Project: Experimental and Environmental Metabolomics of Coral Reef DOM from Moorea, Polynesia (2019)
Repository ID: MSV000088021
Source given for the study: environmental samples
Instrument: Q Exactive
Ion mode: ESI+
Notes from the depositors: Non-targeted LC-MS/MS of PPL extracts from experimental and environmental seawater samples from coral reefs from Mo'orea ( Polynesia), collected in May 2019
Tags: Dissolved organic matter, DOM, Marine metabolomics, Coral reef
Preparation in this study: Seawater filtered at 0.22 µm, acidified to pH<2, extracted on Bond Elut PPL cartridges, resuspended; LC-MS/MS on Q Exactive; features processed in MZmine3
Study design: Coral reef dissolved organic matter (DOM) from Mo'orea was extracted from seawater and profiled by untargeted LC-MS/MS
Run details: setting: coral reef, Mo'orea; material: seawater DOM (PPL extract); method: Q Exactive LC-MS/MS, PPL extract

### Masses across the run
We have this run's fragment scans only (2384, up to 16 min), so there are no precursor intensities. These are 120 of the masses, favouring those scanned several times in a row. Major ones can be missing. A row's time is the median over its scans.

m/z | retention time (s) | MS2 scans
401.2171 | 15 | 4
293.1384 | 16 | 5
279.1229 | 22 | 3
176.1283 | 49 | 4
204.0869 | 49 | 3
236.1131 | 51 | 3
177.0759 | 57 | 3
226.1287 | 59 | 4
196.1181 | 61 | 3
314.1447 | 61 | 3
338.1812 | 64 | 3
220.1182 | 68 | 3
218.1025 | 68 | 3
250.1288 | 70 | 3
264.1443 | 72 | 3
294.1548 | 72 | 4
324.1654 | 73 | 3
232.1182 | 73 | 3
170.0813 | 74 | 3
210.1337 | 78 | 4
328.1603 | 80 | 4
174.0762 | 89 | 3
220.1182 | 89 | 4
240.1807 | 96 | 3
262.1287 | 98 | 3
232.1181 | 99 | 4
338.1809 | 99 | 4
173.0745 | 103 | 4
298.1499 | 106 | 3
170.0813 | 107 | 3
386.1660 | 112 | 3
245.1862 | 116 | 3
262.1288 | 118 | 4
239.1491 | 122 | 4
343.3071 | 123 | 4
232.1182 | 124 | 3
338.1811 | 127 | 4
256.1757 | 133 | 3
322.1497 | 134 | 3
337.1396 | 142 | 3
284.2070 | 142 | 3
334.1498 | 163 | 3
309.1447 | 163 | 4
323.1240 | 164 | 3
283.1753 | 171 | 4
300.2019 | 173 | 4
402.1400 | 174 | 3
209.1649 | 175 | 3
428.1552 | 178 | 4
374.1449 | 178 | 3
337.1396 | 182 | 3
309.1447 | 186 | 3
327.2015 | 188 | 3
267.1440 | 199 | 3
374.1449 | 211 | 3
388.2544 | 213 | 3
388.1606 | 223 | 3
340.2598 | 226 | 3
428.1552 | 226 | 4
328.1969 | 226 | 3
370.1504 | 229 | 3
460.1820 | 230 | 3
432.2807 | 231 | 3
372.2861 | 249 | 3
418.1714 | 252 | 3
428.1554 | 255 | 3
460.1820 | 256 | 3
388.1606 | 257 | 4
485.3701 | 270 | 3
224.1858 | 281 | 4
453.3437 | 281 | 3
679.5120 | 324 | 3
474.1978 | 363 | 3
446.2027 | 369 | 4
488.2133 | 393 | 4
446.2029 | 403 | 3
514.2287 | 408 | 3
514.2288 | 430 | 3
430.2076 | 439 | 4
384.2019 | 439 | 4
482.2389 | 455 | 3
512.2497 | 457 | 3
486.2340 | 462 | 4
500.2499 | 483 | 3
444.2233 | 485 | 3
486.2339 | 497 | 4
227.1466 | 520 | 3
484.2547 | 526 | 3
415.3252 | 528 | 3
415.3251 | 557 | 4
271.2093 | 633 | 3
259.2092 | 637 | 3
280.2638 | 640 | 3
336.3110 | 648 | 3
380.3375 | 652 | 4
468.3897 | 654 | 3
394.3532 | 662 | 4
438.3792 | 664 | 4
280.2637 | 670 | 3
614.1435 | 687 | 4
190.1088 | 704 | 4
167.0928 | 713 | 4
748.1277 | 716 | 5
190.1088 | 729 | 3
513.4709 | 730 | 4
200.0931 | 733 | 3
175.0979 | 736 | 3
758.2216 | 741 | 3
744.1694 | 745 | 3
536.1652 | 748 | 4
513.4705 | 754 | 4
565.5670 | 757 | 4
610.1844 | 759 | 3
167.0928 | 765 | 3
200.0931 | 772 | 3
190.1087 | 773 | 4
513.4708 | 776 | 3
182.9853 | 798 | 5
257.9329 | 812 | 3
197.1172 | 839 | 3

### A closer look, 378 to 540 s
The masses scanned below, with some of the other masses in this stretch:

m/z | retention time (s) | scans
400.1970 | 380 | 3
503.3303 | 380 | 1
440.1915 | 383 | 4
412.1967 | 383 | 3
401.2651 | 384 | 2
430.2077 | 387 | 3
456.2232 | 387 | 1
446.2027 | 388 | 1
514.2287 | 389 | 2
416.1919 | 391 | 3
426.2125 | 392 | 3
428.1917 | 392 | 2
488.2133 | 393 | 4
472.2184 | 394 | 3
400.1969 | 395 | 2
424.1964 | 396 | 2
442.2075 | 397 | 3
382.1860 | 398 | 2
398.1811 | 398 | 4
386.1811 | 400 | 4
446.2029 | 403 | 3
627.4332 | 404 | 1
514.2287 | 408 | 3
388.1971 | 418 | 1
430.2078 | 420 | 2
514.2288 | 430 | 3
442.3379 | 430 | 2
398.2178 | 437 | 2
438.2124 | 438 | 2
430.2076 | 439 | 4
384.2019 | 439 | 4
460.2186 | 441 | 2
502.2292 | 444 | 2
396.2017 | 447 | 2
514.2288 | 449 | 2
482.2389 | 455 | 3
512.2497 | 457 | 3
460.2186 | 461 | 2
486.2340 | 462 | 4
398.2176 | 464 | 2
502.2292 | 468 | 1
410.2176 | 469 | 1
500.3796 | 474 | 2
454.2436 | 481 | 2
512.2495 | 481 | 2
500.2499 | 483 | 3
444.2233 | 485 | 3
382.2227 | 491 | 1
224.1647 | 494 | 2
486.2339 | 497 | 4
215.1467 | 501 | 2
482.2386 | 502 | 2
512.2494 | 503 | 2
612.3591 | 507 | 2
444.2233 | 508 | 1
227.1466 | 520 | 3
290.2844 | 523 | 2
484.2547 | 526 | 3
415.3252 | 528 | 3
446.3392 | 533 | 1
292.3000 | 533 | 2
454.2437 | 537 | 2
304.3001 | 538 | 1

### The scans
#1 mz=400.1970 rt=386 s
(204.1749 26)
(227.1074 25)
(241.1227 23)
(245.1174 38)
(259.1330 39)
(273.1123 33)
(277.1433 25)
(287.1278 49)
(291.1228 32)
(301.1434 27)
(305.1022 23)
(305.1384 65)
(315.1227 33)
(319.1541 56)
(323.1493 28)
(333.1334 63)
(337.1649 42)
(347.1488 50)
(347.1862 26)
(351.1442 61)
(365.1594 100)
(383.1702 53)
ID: Ion formula C19H30NO8+; adduct and structure open.
Peaks:
204.1749: C14H22N+
241.1227: C16H17O2+
259.1330: C16H19O3+
273.1123: C16H17O4+
277.1433: C16H21O4+
287.1278: C17H19O4+
291.1228: C16H19O5+
301.1434: C18H21O4+
305.1022: C16H17O6+
305.1384: C17H21O5+
315.1227: C18H19O5+
319.1541: C18H23O5+
323.1493: C17H23O6+
333.1334: C18H21O6+
337.1649: C18H25O6+
347.1488: C19H23O6+
351.1442: C18H23O7+
365.1594: C19H25O7+
383.1702: C19H27O8+

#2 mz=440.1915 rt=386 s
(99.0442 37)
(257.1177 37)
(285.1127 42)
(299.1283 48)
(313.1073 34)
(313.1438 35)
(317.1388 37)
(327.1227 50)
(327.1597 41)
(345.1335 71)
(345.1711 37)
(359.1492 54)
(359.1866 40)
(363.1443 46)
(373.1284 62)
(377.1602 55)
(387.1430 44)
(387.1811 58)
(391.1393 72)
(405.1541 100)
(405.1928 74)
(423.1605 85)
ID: C21H30NO9+; most likely C21H26O9 as [M+NH4]+. No structure assigned.
Peaks:
99.0442: C5H7O2+
257.1177: C16H17O3+
299.1283: C18H19O4+
313.1073: C18H17O5+
313.1438: C19H21O4+
317.1388: C18H21O5+
327.1227: C19H19O5+
327.1597: C20H23O4+
345.1335: C19H21O6+
359.1492: C20H23O6+
363.1443: C19H23O7+
373.1284: C20H21O7+
377.1602: C20H25O7+
391.1393: C20H23O8+
405.1541: C21H25O8+

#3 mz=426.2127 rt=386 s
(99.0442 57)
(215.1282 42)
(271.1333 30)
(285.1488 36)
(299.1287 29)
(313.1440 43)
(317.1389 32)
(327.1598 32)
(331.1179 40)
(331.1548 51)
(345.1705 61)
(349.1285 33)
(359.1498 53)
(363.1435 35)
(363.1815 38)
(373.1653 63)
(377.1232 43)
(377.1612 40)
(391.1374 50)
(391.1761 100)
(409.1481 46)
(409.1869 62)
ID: C21H32NO8+; most likely C21H28O8 as [M+NH4]+. No structure assigned.
Peaks:
99.0442: C5H7O2+
215.1282: C11H19O4+
285.1488: C18H21O3+
299.1287: C18H19O4+
313.1440: C19H21O4+
317.1389: C18H21O5+
327.1598: C20H23O4+
331.1179: C18H19O6+
331.1548: C19H23O5+
345.1705: C20H25O5+
349.1285: C18H21O7+
359.1498: C20H23O6+
363.1435: C19H23O7+
363.1815: C20H27O6+
373.1653: C21H25O6+
391.1761: C21H27O7+
409.1869: C21H29O8+

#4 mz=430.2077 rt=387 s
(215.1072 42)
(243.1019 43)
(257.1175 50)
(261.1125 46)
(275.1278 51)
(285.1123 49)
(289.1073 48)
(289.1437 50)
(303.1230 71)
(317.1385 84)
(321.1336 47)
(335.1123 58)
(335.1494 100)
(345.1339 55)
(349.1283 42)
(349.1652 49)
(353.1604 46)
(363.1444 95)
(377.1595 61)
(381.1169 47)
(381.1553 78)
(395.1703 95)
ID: C20H32NO9+; most likely C20H28O9 as [M+NH4]+. No structure assigned.
Peaks:
215.1072: C14H15O2+
285.1123: C17H17O4+
289.1437: C17H21O4+
303.1230: C17H19O5+
317.1385: C18H21O5+
321.1336: C17H21O6+
335.1123: C17H19O7+
335.1494: C18H23O6+
345.1339: C19H21O6+
349.1283: C18H21O7+
349.1652: C19H25O6+
353.1604: C18H25O7+
363.1444: C19H23O7+
377.1595: C20H25O7+
381.1553: C19H25O8+
395.1703: C20H27O8+

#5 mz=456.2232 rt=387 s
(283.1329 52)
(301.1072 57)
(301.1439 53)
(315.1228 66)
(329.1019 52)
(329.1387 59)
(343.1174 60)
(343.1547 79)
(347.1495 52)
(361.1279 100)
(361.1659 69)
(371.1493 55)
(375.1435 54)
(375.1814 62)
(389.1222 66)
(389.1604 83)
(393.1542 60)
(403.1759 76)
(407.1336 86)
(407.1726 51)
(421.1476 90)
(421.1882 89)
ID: C22H34NO9+; most likely C22H30O9 as [M+NH4]+. No structure assigned.
Peaks:
329.1387: C19H21O5+
343.1174: C19H19O6+
343.1547: C20H23O5+
347.1495: C19H23O6+
361.1279: C19H21O7+
361.1659: C20H25O6+
371.1493: C21H23O6+
375.1435: C20H23O7+
375.1814: C21H27O6+
389.1604: C21H25O7+
393.1542: C20H25O8+
403.1759: C22H27O7+

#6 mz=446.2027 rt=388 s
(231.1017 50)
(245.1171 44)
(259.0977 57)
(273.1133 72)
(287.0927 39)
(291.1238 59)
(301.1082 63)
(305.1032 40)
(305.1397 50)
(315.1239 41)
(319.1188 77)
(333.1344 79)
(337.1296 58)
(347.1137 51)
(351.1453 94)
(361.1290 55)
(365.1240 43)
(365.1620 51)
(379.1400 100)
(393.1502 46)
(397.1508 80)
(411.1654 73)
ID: C20H32NO10+; most likely C20H28O10 as [M+NH4]+. No structure assigned.
Peaks:
231.1017: C14H15O3+
245.1171: C15H17O3+
301.1082: C17H17O5+
315.1239: C18H19O5+
319.1188: C17H19O6+
333.1344: C18H21O6+
347.1137: C18H19O7+
361.1290: C19H21O7+
365.1240: C18H21O8+
379.1400: C19H23O8+
397.1508: C19H25O9+
411.1654: C20H27O9+

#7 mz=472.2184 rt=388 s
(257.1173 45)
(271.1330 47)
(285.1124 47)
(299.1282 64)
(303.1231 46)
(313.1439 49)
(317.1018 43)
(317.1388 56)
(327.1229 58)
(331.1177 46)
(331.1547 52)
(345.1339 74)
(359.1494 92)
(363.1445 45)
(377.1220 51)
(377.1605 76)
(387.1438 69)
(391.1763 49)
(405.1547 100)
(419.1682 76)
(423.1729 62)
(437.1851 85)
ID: C22H34NO10+; most likely C22H30O10 as [M+NH4]+. No structure assigned.
Peaks:
257.1173: C16H17O3+
313.1439: C19H21O4+
327.1229: C19H19O5+
331.1547: C19H23O5+
345.1339: C19H21O6+
359.1494: C20H23O6+
363.1445: C19H23O7+
377.1605: C20H25O7+
387.1438: C21H23O7+
391.1763: C21H27O7+
405.1547: C21H25O8+

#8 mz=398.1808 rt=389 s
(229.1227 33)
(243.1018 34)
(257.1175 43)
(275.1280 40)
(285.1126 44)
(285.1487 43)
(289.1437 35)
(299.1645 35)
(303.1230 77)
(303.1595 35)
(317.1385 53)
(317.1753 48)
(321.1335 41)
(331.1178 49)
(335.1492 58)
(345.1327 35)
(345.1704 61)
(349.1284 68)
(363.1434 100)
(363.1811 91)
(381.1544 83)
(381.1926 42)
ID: C19H28NO8+; most likely C19H24O8 as [M+NH4]+. No structure assigned.
Peaks:
229.1227: C15H17O2+
257.1175: C16H17O3+
275.1280: C16H19O4+
285.1126: C17H17O4+
285.1487: C18H21O3+
289.1437: C17H21O4+
303.1230: C17H19O5+
303.1595: C18H23O4+
317.1385: C18H21O5+
321.1335: C17H21O6+
331.1178: C18H19O6+
335.1492: C18H23O6+
345.1327: C19H21O6+
349.1284: C18H21O7+
363.1434: C19H23O7+
381.1544: C19H25O8+

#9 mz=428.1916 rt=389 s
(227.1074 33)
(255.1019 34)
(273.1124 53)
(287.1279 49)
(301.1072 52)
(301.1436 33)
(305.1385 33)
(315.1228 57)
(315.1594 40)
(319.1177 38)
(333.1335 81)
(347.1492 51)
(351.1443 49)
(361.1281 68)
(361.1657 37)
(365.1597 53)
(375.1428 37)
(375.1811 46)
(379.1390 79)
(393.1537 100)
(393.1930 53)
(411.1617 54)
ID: C20H30NO9+; most likely C20H26O9 as [M+NH4]+. No structure assigned.
Peaks:
227.1074: C15H15O2+
287.1279: C17H19O4+
301.1072: C17H17O5+
301.1436: C18H21O4+
305.1385: C17H21O5+
315.1228: C18H19O5+
315.1594: C19H23O4+
319.1177: C17H19O6+
333.1335: C18H21O6+
347.1492: C19H23O6+
351.1443: C18H23O7+
361.1281: C19H21O7+
365.1597: C19H25O7+
379.1390: C19H23O8+
393.1537: C20H25O8+

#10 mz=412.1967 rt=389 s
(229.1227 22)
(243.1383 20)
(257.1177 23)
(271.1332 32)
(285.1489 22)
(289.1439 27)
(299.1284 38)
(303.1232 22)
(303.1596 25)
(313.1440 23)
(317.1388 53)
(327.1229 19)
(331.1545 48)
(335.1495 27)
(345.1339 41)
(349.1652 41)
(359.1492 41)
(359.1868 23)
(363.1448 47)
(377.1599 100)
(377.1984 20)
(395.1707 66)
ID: C20H30NO8+; most likely C20H26O8 as [M+NH4]+. No structure assigned.
Peaks:
229.1227: C15H17O2+
243.1383: C16H19O2+
271.1332: C17H19O3+
285.1489: C18H21O3+
289.1439: C17H21O4+
299.1284: C18H19O4+
303.1232: C17H19O5+
303.1596: C18H23O4+
313.1440: C19H21O4+
317.1388: C18H21O5+
327.1229: C19H19O5+
331.1545: C19H23O5+
335.1495: C18H23O6+
345.1339: C19H21O6+
349.1652: C19H25O6+
359.1492: C20H23O6+
363.1448: C19H23O7+
377.1599: C20H25O7+
395.1707: C20H27O8+

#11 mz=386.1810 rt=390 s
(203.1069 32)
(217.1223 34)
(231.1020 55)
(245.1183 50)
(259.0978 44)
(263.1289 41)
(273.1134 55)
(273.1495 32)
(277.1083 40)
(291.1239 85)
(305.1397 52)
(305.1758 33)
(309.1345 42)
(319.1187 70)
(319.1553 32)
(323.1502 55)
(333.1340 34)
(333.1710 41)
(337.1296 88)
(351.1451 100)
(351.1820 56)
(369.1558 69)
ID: C18H28NO8+; most likely C18H24O8 as [M+NH4]+. No structure assigned.
Peaks:
203.1069: C13H15O2+
217.1223: C14H17O2+
245.1183: C15H17O3+
263.1289: C15H19O4+
273.1134: C16H17O4+
273.1495: C17H21O3+
277.1083: C15H17O5+
291.1239: C16H19O5+
309.1345: C16H21O6+
319.1187: C17H19O6+
323.1502: C17H23O6+
333.1340: C18H21O6+
351.1451: C18H23O7+
369.1558: C18H25O8+

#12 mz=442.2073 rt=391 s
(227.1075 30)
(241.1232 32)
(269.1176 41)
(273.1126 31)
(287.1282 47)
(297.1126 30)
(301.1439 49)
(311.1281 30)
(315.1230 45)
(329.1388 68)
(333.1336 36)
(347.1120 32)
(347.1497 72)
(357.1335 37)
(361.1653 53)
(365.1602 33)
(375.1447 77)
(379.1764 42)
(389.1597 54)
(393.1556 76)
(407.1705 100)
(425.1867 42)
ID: C21H32NO9+; most likely C21H28O9 as [M+NH4]+. No structure assigned.
Peaks:
227.1075: C15H15O2+
241.1232: C16H17O2+
297.1126: C18H17O4+
301.1439: C18H21O4+
311.1281: C19H19O4+
315.1230: C18H19O5+
329.1388: C19H21O5+
333.1336: C18H21O6+
347.1120: C18H19O7+
347.1497: C19H23O6+
357.1335: C20H21O6+
361.1653: C20H25O6+
365.1602: C19H25O7+
375.1447: C20H23O7+
379.1764: C20H27O7+
389.1597: C21H25O7+
393.1556: C20H25O8+
407.1705: C21H27O8+

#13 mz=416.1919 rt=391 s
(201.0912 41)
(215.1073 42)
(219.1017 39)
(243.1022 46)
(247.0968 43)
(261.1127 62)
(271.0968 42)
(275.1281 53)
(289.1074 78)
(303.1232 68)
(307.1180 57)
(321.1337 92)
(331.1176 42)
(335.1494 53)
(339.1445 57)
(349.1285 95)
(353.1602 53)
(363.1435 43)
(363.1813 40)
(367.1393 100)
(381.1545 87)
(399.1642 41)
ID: C19H30NO9+; most likely C19H26O9 as [M+NH4]+. No structure assigned.
Peaks:
201.0912: C13H13O2+
215.1073: C14H15O2+
219.1017: C13H15O3+
271.0968: C16H15O4+
275.1281: C16H19O4+
289.1074: C16H17O5+
303.1232: C17H19O5+
307.1180: C16H19O6+
321.1337: C17H21O6+
331.1176: C18H19O6+
335.1494: C18H23O6+
339.1445: C17H23O7+
349.1285: C18H21O7+
353.1602: C18H25O7+
363.1435: C19H23O7+
367.1393: C18H23O8+
381.1545: C19H25O8+

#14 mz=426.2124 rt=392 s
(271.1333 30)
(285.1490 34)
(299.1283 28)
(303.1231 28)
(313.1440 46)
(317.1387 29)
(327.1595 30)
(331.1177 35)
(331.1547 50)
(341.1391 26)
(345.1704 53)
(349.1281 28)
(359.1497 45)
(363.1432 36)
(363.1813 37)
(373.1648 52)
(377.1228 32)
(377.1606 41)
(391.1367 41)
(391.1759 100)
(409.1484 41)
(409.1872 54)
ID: Ion formula C21H32NO8+; adduct and structure open.
Peaks:
285.1490: C18H21O3+
299.1283: C18H19O4+
313.1440: C19H21O4+
317.1387: C18H21O5+
327.1595: C20H23O4+
331.1177: C18H19O6+
331.1547: C19H23O5+
341.1391: C20H21O5+
345.1704: C20H25O5+
349.1281: C18H21O7+
359.1497: C20H23O6+
363.1432: C19H23O7+
363.1813: C20H27O6+
373.1648: C21H25O6+
377.1606: C20H25O7+
391.1759: C21H27O7+
409.1872: C21H29O8+

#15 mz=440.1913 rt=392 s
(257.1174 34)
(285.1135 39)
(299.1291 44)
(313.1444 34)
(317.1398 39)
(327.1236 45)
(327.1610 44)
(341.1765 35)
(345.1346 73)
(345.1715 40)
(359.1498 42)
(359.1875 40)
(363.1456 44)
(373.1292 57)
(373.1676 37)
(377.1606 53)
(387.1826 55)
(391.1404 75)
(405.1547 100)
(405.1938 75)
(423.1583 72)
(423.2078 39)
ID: Ion formula C21H30NO9+; adduct and structure open.
Peaks:
257.1174: C16H17O3+
313.1444: C19H21O4+
327.1236: C19H19O5+
345.1346: C19H21O6+
359.1498: C20H23O6+
373.1292: C20H21O7+
377.1606: C20H25O7+
405.1547: C21H25O8+

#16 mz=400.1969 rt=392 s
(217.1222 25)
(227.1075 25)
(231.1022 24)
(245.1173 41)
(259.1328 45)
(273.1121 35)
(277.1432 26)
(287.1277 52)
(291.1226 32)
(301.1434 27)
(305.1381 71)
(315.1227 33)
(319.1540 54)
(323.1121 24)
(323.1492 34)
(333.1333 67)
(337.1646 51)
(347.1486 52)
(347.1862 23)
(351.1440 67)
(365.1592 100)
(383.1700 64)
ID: C19H30NO8+; most likely C19H26O8 as [M+NH4]+. No structure assigned.
Peaks:
217.1222: C14H17O2+
259.1328: C16H19O3+
273.1121: C16H17O4+
277.1432: C16H21O4+
287.1277: C17H19O4+
291.1226: C16H19O5+
301.1434: C18H21O4+
305.1381: C17H21O5+
315.1227: C18H19O5+
319.1540: C18H23O5+
323.1121: C16H19O7+
323.1492: C17H23O6+
333.1333: C18H21O6+
337.1646: C18H25O6+
347.1486: C19H23O6+
351.1440: C18H23O7+
365.1592: C19H25O7+
383.1700: C19H27O8+

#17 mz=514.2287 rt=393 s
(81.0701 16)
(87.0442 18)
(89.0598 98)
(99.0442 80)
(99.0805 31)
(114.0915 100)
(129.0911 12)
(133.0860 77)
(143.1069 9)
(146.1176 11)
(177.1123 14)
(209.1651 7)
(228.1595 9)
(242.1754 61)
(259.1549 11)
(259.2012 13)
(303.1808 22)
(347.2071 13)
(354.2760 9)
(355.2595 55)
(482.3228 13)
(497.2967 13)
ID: Ion formula C24H36NO11+; adduct and structure open.
Peaks:
81.0701: C6H9+
87.0442: C4H7O2+
89.0598: C4H9O2+
99.0442: C5H7O2+
99.0805: C6H11O+
129.0911: C7H13O2+
133.0860: C6H13O3+
143.1069: C8H15O2+
177.1123: C8H17O4+
228.1595: C12H22NO3+
242.1754: C13H24NO3+
259.1549: C13H23O5+
303.1808: C15H27O6+
347.2071: C17H31O7+

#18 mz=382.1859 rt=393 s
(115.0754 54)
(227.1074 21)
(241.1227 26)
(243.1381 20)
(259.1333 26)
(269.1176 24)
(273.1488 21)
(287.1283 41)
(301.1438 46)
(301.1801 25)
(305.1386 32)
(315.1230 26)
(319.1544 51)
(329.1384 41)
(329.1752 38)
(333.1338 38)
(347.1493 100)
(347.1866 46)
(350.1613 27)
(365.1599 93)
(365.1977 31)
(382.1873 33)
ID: C19H28NO7+; most likely C19H24O7 as [M+NH4]+. No structure assigned.
Peaks:
115.0754: C6H11O2+
241.1227: C16H17O2+
243.1381: C16H19O2+
259.1333: C16H19O3+
269.1176: C17H17O3+
273.1488: C17H21O3+
287.1283: C17H19O4+
301.1438: C18H21O4+
305.1386: C17H21O5+
315.1230: C18H19O5+
319.1544: C18H23O5+
329.1384: C19H21O5+
333.1338: C18H21O6+
347.1493: C19H23O6+
365.1599: C19H25O7+
382.1873: C19H28NO7+ precursor

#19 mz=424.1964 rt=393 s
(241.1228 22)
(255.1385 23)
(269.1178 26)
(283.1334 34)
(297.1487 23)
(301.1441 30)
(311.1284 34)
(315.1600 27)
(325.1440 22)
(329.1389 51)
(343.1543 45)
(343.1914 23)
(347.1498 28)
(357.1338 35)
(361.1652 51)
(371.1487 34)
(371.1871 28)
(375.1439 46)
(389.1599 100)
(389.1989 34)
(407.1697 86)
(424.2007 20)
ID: C21H30NO8+; most likely C21H26O8 as [M+NH4]+. No structure assigned.
Peaks:
241.1228: C16H17O2+
255.1385: C17H19O2+
283.1334: C18H19O3+
297.1487: C19H21O3+
301.1441: C18H21O4+
311.1284: C19H19O4+
315.1600: C19H23O4+
325.1440: C20H21O4+
329.1389: C19H21O5+
343.1543: C20H23O5+
347.1498: C19H23O6+
357.1338: C20H21O6+
361.1652: C20H25O6+
371.1487: C21H23O6+
375.1439: C20H23O7+
389.1599: C21H25O7+
407.1697: C21H27O8+
424.2007: C21H30NO8+ precursor

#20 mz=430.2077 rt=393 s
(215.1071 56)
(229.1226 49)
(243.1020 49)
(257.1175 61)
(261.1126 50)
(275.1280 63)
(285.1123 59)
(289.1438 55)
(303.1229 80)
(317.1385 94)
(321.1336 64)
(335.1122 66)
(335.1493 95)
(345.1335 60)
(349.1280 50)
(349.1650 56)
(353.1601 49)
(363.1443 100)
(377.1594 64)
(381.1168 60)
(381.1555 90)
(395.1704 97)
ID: C20H32NO9+; most likely C20H28O9 as [M+NH4]+. No structure assigned.
Peaks:
215.1071: C14H15O2+
229.1226: C15H17O2+
285.1123: C17H17O4+
289.1438: C17H21O4+
303.1229: C17H19O5+
317.1385: C18H21O5+
321.1336: C17H21O6+
335.1122: C17H19O7+
335.1493: C18H23O6+
345.1335: C19H21O6+
349.1280: C18H21O7+
349.1650: C19H25O6+
353.1601: C18H25O7+
363.1443: C19H23O7+
377.1594: C20H25O7+
381.1555: C19H25O8+
395.1704: C20H27O8+

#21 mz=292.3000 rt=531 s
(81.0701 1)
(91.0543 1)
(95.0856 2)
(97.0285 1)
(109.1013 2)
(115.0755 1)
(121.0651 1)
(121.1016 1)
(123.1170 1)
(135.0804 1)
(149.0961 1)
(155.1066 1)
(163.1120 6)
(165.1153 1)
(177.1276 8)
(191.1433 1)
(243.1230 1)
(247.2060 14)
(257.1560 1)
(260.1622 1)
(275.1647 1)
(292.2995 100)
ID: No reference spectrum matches. No formula scored well. Fragments with one fitting formula: 123.1170 C9H15+, 109.1013 C8H13+, 95.0856 C7H11+, 81.0701 C6H9+.

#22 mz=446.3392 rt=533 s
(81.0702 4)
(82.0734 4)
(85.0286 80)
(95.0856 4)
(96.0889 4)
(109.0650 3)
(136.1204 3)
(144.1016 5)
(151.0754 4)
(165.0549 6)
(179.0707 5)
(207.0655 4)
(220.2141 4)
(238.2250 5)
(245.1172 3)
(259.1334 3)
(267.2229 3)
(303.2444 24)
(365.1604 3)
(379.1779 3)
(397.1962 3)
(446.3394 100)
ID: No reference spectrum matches. Candidate ion formulas, none certain: C24H49NO4P+, score 0.20. Fragments with one fitting formula: 144.1016 C7H14NO2+, 95.0856 C7H11+, 85.0286 C4H5O2+, 81.0702 C6H9+.

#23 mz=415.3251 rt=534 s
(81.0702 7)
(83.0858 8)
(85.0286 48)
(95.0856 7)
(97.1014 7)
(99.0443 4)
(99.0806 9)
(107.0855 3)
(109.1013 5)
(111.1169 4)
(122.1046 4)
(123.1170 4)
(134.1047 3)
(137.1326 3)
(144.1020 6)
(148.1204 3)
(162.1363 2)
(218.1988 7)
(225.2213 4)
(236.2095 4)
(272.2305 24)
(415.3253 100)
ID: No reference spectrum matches. No formula scored well. Fragments with one fitting formula: 144.1020 C7H14NO2+, 137.1326 C10H17+, 123.1170 C9H15+, 111.1169 C8H15+, 109.1013 C8H13+, 107.0855 C8H11+, 99.0806 C6H11O+, 99.0443 C5H7O2+, 97.1014 C7H13+, 95.0856 C7H11+, 85.0286 C4H5O2+, 83.0858 C6H11+, 81.0702 C6H9+.

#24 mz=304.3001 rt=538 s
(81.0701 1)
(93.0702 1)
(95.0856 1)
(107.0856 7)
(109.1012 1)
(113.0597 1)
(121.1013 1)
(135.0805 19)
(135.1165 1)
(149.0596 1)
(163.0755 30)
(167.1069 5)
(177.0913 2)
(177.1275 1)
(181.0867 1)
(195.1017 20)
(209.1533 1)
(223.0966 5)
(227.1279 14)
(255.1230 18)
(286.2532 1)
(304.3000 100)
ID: Ion formula probably C21H38N+. This scan alone may not settle the call.

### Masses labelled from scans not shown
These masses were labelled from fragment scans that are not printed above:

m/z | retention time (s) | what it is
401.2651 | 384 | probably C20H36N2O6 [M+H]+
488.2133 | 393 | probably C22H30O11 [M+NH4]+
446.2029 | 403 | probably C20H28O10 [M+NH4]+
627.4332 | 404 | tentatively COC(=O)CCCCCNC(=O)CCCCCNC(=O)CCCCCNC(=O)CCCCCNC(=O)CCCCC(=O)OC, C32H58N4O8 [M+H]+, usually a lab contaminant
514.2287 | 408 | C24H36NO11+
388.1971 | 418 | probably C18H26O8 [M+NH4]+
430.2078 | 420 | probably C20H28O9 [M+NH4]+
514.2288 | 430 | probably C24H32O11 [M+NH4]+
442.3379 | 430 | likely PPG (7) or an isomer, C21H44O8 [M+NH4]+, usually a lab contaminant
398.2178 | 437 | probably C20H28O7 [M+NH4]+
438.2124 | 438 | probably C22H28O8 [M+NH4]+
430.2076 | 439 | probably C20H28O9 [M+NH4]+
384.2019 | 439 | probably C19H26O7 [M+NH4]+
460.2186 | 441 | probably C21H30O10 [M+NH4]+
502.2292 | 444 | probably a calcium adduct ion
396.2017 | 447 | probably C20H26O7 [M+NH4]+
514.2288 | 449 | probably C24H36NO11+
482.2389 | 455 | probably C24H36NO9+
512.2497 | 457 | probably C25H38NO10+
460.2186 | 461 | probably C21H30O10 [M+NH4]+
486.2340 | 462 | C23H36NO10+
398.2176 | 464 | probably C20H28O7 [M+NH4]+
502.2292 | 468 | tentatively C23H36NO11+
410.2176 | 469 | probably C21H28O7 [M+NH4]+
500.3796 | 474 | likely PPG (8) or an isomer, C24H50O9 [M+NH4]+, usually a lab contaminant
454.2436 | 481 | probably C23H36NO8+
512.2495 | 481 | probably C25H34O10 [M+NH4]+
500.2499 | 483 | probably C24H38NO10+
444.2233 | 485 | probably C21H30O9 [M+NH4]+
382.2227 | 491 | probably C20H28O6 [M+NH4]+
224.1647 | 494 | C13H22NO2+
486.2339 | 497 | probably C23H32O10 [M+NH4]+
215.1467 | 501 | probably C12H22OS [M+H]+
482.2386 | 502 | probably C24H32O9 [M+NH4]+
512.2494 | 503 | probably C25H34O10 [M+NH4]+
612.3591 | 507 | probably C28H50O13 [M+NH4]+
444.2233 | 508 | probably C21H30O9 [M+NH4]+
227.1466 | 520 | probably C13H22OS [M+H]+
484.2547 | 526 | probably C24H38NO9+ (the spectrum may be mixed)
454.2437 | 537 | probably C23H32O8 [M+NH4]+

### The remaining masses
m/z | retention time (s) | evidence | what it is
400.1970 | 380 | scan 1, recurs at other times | C19H30NO8+ (perhaps background, or a peak's tail)
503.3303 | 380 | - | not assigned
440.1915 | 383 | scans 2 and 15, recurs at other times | probably C21H26O9 [M+NH4]+ (perhaps background, or a peak's tail)
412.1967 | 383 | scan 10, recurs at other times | probably C20H26O8 [M+NH4]+ (perhaps background, or a peak's tail)
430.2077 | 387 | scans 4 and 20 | probably C20H28O9 [M+NH4]+
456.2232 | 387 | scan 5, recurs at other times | probably C22H30O9 [M+NH4]+ (perhaps background, or a peak's tail)
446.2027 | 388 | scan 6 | probably C20H28O10 [M+NH4]+
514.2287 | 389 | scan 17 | C24H36NO11+
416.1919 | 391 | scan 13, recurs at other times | probably C19H26O9 [M+NH4]+ (perhaps background, or a peak's tail)
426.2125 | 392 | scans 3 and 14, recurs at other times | probably C21H28O8 [M+NH4]+ (perhaps background, or a peak's tail)
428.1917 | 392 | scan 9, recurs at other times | probably C20H26O9 [M+NH4]+ (perhaps background, or a peak's tail)
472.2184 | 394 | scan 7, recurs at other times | probably C22H30O10 [M+NH4]+ (perhaps background, or a peak's tail)
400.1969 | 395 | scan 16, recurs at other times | probably C19H26O8 [M+NH4]+ (perhaps background, or a peak's tail)
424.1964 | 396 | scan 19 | probably C21H26O8 [M+NH4]+
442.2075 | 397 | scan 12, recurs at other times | probably C21H28O9 [M+NH4]+ (perhaps background, or a peak's tail)
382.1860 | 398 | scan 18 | probably C19H24O7 [M+NH4]+
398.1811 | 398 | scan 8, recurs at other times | probably C19H24O8 [M+NH4]+ (perhaps background, or a peak's tail)
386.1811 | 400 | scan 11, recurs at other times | probably C18H24O8 [M+NH4]+ (perhaps background, or a peak's tail)
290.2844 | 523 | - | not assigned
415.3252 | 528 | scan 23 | not assigned
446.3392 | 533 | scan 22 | not assigned
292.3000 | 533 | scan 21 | not assigned
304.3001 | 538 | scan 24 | tentatively C21H38N+